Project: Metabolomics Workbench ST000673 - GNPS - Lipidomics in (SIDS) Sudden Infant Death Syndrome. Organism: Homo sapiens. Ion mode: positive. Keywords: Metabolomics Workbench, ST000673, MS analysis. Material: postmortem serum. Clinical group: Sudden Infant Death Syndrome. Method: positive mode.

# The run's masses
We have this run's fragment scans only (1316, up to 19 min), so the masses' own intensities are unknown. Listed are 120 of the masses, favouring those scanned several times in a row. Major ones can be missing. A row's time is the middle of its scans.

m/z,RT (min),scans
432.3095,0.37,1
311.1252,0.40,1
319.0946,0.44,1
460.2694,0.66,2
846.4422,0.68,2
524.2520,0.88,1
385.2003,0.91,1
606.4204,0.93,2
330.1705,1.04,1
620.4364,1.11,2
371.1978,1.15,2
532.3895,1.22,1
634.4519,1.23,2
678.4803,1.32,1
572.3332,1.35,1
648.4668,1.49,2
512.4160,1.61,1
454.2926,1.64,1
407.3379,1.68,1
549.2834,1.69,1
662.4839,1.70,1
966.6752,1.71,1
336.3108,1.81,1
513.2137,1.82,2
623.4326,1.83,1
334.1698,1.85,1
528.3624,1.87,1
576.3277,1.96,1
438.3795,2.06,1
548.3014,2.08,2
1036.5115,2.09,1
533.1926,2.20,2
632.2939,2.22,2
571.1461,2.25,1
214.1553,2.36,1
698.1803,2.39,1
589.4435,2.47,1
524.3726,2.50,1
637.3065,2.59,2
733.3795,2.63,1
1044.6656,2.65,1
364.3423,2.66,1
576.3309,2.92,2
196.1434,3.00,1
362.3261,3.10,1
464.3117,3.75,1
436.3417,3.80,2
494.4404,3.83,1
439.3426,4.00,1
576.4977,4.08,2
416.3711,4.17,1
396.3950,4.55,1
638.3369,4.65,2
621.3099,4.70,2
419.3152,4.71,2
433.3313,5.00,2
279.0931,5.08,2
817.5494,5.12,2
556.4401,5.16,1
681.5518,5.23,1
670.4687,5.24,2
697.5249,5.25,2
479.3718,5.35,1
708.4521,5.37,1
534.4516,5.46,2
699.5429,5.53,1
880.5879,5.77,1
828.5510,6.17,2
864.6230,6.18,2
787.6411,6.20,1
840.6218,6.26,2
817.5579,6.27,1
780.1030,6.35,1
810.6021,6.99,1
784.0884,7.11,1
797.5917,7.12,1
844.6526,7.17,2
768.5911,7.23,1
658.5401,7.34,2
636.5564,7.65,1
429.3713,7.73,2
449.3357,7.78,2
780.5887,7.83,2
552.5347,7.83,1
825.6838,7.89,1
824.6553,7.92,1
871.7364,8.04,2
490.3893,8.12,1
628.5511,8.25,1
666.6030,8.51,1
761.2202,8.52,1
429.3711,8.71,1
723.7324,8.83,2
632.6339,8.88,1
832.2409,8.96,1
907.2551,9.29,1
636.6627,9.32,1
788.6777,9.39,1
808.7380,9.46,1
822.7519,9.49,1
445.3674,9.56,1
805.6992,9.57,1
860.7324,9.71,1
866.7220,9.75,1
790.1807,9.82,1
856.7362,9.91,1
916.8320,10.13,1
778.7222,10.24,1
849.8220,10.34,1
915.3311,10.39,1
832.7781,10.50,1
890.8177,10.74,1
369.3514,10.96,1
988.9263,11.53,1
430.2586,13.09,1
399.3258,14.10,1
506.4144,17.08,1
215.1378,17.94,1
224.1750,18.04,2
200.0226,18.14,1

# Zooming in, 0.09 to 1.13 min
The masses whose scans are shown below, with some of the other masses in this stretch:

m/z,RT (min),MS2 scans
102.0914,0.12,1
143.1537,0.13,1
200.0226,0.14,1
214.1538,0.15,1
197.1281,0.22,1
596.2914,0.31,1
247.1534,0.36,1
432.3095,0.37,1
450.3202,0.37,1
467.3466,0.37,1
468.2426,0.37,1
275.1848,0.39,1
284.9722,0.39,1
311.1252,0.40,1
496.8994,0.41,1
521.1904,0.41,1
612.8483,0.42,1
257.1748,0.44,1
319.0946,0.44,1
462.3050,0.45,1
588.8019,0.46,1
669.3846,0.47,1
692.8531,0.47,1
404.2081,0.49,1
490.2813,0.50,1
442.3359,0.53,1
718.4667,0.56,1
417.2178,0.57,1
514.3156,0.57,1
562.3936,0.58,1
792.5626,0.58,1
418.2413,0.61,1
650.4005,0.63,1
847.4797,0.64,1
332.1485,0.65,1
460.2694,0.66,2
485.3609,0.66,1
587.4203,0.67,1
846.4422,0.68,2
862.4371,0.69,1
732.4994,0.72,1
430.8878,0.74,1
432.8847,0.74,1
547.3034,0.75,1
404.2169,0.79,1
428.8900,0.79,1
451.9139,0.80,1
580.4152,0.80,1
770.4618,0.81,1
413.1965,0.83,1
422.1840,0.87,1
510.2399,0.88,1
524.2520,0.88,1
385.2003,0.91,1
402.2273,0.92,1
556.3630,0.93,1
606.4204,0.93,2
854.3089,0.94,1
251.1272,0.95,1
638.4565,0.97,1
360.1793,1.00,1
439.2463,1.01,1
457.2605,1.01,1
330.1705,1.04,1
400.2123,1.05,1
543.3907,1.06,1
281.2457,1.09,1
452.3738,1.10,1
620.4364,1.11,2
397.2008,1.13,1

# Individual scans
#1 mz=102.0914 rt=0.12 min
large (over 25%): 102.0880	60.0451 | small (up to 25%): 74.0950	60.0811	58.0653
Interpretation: Mass differences fit C2H2O to 60.0811, C3H6 to 60.0451. Ranked ion formulas (unconfirmed): C5H12NO+, score 0.69. Assuming C5H12NO+: assigned product ions: 60.0811 C3H10N+, 60.0451 C2H6NO+, 58.0653 C3H8N+.

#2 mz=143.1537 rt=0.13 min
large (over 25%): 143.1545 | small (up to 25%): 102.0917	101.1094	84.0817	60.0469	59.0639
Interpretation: Best ion formula, uncertain: C8H19N2+. This spectrum alone may not be enough to confirm it.

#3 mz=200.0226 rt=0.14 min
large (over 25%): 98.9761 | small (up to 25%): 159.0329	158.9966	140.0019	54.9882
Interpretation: Probably not a sample metabolite as such: calcium adduct ion, CaC6H10NO4+.

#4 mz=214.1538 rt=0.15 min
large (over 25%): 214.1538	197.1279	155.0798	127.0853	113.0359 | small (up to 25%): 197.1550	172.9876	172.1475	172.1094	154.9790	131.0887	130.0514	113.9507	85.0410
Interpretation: Mass differences fit NH3 to 197.1279, C3H9N to 155.0798.

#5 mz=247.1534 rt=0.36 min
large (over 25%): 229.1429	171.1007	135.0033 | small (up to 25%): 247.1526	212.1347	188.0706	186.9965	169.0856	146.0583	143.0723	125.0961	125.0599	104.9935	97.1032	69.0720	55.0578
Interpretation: Ion C12H23O5+, likely [M+H]+ of C12H22O5; structure open.
Ranked candidates for C12H22O5 [M+H]+: 9-(3-hydroxypropoxy)-9-oxononanoic acid, O=C(O)CCCCCCCC(=O)OCCCO: 0.40; 9-(2-hydroxypropoxy)-9-oxononanoic acid, CC(O)COC(=O)CCCCCCCC(=O)O: 0.10; 9-(2-methoxyethoxy)-9-oxononanoic acid, COCCOC(=O)CCCCCCCC(=O)O: 0.03; other: 0.47
Peak formulas, by exact mass: 247.1526: C12H23O5+ (precursor); 229.1429: C12H21O4+ (loss of H2O); 171.1007: C9H15O3+ (loss of C3H8O2); 169.0856: C9H13O3+; 125.0961: C8H13O+; 125.0599: C7H9O2+

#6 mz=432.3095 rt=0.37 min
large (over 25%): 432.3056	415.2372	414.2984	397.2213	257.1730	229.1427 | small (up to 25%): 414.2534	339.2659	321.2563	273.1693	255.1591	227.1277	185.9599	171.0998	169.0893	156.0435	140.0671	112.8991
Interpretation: Best ion formula, uncertain: C26H42NO4+. Another ion of the same compound would help confirm this.

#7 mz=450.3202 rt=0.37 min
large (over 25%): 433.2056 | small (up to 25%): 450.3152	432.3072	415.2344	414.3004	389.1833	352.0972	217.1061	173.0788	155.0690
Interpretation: The ion is C26H44NO5+. This scan alone may not settle the call.

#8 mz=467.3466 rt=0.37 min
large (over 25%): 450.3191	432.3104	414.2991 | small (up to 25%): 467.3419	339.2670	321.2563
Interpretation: Formula C26H43NO5, ion [M+NH4]+. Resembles Glycoursodeoxycholic acid (CC(CCC(=O)NCC(=O)O)C1CCC2C3C(O)CC4CC(O)CCC4(C)C3CCC12C) but not peak for peak; possibly an isomer.
Peak formulas, by exact mass: 450.3191: C26H44NO5+ (loss of NH3); 432.3104: C26H42NO4+ (loss of H2O + NH3); 414.2991: C26H40NO3+ (loss of 2 H2O + NH3); 339.2670: C24H35O+; 321.2563: C24H33+

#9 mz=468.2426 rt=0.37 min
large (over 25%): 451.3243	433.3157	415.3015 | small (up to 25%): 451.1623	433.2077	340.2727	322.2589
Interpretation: Best ion formula, uncertain: C20H38NO11+. This scan alone may not settle the call.

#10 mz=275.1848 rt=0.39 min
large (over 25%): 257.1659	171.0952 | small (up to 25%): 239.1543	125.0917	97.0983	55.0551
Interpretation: The ion is C14H27O5+. This scan alone may not settle the call. Much of the strong signal is not assigned to this ion.

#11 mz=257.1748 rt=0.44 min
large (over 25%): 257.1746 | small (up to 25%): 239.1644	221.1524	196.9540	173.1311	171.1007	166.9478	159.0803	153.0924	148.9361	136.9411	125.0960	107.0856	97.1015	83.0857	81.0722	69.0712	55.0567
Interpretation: The ion is C14H25O4+.
Ranked candidates for C14H24O4 [M+H]+: 3,3-dimethyl-1,5-dioxacyclotetradecane-6,14-dione, CC1(C)COC(=O)CCCCCCCC(=O)OC1: 0.26; 1,7-dioxacyclohexadecane-8,16-dione, O=C1CCCCCCCC(=O)OCCCCCO1: 0.13; other: 0.61
Peak formulas, by exact mass: 257.1746: C14H25O4+ (precursor); 239.1644: C14H23O3+ (loss of H2O); 221.1524: C14H21O2+ (loss of 2 H2O); 171.1007: C9H15O3+ (loss of C5H10O); 159.0803: C11H11O+; 125.0960: C8H13O+; 107.0856: C8H11+; 97.1015: C7H13+; 83.0857: C6H11+

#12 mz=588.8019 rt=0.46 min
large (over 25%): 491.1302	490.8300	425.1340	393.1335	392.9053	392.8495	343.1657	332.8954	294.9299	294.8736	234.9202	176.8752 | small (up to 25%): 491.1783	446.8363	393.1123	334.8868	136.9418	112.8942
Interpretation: Likely inorganic or metal-containing ion.

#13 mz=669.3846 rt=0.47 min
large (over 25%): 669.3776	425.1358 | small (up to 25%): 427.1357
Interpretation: Not annotated.

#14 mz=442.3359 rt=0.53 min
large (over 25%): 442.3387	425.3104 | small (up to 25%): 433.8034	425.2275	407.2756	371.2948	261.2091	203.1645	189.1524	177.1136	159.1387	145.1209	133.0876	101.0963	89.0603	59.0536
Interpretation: Mass differences fit NH3 to 425.3104. Fragments with one fitting formula: 159.1387 C9H19O2+, 101.0963 C6H13O+, 89.0603 C4H9O2+.

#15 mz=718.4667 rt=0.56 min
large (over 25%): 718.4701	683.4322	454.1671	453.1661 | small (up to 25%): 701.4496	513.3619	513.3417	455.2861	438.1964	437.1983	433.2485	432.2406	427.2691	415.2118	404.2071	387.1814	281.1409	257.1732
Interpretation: Mass differences fit H2O + NH3 to 683.4322.

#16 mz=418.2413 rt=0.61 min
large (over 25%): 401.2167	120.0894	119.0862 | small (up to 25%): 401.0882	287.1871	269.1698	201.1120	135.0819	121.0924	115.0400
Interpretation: Mass differences fit NH3 to 401.2167. Fragments with one fitting formula: 119.0862 C9H11+.

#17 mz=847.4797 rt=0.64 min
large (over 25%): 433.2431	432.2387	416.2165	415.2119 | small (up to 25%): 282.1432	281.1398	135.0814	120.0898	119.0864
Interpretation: Fragments with one fitting formula: 135.0814 C9H11O+, 119.0864 C9H11+.

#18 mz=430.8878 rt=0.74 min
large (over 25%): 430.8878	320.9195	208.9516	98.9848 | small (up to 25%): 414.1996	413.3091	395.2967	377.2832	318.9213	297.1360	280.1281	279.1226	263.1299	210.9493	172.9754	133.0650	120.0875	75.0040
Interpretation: Likely inorganic or metal-containing ion.

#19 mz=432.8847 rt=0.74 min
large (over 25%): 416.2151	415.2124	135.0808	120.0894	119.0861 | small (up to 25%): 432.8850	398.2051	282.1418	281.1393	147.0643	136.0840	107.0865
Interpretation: Fragments with one fitting formula: 135.0808 C9H11O+, 119.0861 C9H11+, 107.0865 C8H11+.

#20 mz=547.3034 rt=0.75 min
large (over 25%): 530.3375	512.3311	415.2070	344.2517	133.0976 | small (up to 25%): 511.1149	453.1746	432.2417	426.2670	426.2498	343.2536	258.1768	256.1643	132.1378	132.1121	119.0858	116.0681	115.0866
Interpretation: Fragments with one fitting formula: 132.1378 C7H18NO+, 119.0858 C9H11+, 115.0866 C5H11N2O+.

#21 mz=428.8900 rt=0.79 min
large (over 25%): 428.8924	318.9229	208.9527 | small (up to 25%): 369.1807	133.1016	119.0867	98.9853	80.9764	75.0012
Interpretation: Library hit: Tris(1,3-dichloro-2-propyl) phosphate; C9H15Cl6O4P; [M+H]+; O=P(OC(CCl)CCl)(OC(CCl)CCl)OC(CCl)CCl.
Peak formulas, by exact mass: 428.8924: C9H16Cl6O4P+ (precursor); 208.9527: C3H8Cl2O4P+

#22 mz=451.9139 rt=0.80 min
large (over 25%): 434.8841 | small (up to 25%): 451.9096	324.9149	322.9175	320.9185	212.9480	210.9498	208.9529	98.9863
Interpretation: Likely inorganic or metal-containing ion.

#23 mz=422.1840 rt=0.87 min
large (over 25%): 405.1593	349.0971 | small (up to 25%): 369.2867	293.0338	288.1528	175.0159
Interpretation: Mass differences fit NH3 to 405.1593.

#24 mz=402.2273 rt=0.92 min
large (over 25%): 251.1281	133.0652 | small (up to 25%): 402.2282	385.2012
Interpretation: Best ion formula, uncertain: C23H32NO5+.
Peak formulas, by exact mass: 402.2282: C23H32NO5+ (precursor); 385.2012: C23H29O5+ (loss of NH3); 251.1281: C14H19O4+; 133.0652: C9H9O+

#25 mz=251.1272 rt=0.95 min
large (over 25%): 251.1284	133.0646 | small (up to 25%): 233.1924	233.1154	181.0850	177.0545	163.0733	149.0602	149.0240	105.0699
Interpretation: Best ion formula, uncertain: C14H19O4+.
Peak formulas, by exact mass: 251.1284: C14H19O4+ (precursor); 181.0850: C10H13O3+ (loss of C4H6O); 177.0545: C10H9O3+ (loss of C4H10O); 149.0602: C9H9O2+; 149.0240: C8H5O3+; 133.0646: C9H9O+; 105.0699: C8H9+

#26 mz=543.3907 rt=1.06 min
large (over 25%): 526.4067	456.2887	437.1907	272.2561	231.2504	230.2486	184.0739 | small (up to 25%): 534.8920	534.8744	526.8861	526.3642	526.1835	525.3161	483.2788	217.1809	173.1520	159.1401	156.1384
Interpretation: Mass differences fit NH3 to 526.3642.

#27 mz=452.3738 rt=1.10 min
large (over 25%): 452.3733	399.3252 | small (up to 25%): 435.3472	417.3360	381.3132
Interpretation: Ion C27H50NO4+, likely [M+NH4]+ of C27H46O4; structure open.
Ranked candidates for C27H46O4 [M+NH4]+: 3beta,7beta-Dihydroxy-5beta-cholestan-26-oic acid, CC(CCCC(C)C1CCC2C3C(O)CC4CC(O)CCC4(C)C3CCC12C)C(=O)O: 0.21; other: 0.79
Peak formulas, by exact mass: 452.3733: C27H50NO4+ (precursor); 435.3472: C27H47O4+ (loss of NH3); 417.3360: C27H45O3+ (loss of H2O + NH3); 399.3252: C27H43O2+ (loss of 2 H2O + NH3); 381.3132: C27H41O+

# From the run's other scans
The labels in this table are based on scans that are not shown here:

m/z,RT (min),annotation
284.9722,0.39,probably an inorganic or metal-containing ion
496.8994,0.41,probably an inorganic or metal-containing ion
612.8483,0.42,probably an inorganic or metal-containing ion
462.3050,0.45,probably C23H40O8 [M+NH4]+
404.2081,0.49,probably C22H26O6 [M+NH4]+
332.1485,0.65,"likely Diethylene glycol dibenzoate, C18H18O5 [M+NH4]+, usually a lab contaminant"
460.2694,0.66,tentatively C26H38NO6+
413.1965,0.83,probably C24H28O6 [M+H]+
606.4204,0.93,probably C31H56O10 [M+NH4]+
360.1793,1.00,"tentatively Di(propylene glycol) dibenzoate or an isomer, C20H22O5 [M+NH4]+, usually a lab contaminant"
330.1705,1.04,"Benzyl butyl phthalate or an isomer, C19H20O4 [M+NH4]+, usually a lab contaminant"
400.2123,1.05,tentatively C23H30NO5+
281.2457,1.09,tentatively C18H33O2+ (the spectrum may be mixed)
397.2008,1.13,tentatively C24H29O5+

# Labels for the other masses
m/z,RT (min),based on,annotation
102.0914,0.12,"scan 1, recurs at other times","no label (perhaps background, or a peak's tail)"
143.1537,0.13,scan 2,tentatively C8H19N2+
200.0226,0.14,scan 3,probably a calcium adduct ion
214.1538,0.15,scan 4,no label
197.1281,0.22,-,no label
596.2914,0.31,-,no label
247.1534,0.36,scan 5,probably C12H22O5 [M+H]+
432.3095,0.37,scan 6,tentatively C26H42NO4+
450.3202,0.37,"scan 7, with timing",probably [M+H]+ of the molecule that gives 467.3466 (tentatively Glycoursodeoxycholic acid or an isomer)
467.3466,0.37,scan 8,"tentatively Glycoursodeoxycholic acid or an isomer, C26H43NO5 [M+NH4]+"
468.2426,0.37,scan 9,tentatively C20H38NO11+
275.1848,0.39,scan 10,probably C14H27O5+ (the spectrum may be mixed)
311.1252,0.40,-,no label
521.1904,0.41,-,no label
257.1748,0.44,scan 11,C14H25O4+
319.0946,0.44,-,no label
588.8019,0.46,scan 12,probably an inorganic or metal-containing ion
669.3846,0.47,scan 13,no label
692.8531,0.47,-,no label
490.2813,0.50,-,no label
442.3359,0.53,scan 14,no label
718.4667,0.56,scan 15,no label
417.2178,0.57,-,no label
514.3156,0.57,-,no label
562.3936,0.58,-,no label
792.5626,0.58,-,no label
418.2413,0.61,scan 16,no label
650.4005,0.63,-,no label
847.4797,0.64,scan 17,no label
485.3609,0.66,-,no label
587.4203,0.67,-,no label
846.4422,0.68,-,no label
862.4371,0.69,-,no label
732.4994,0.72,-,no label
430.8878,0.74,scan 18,probably an inorganic or metal-containing ion
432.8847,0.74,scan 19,no label
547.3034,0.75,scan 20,no label
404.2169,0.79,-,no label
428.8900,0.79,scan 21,"putatively Tris(1,3-dichloro-2-propyl) phosphate, C9H15Cl6O4P [M+H]+, usually a lab contaminant"
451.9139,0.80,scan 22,probably an inorganic or metal-containing ion
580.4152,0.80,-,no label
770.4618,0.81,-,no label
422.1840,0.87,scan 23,no label
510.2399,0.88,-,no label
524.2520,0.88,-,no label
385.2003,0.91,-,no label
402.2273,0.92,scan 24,tentatively C23H32NO5+
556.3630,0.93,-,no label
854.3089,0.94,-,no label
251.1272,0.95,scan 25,tentatively C14H19O4+
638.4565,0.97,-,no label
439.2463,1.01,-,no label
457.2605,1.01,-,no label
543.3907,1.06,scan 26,no label
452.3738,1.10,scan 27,probably C27H46O4 [M+NH4]+
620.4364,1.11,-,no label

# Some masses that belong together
- At 0.37 min, 2 masses probably come from one molecule, tentatively Glycoursodeoxycholic acid or an isomer (C26H43NO5): 467.3466 [M+NH4]+ and 450.3202 [M+H]+.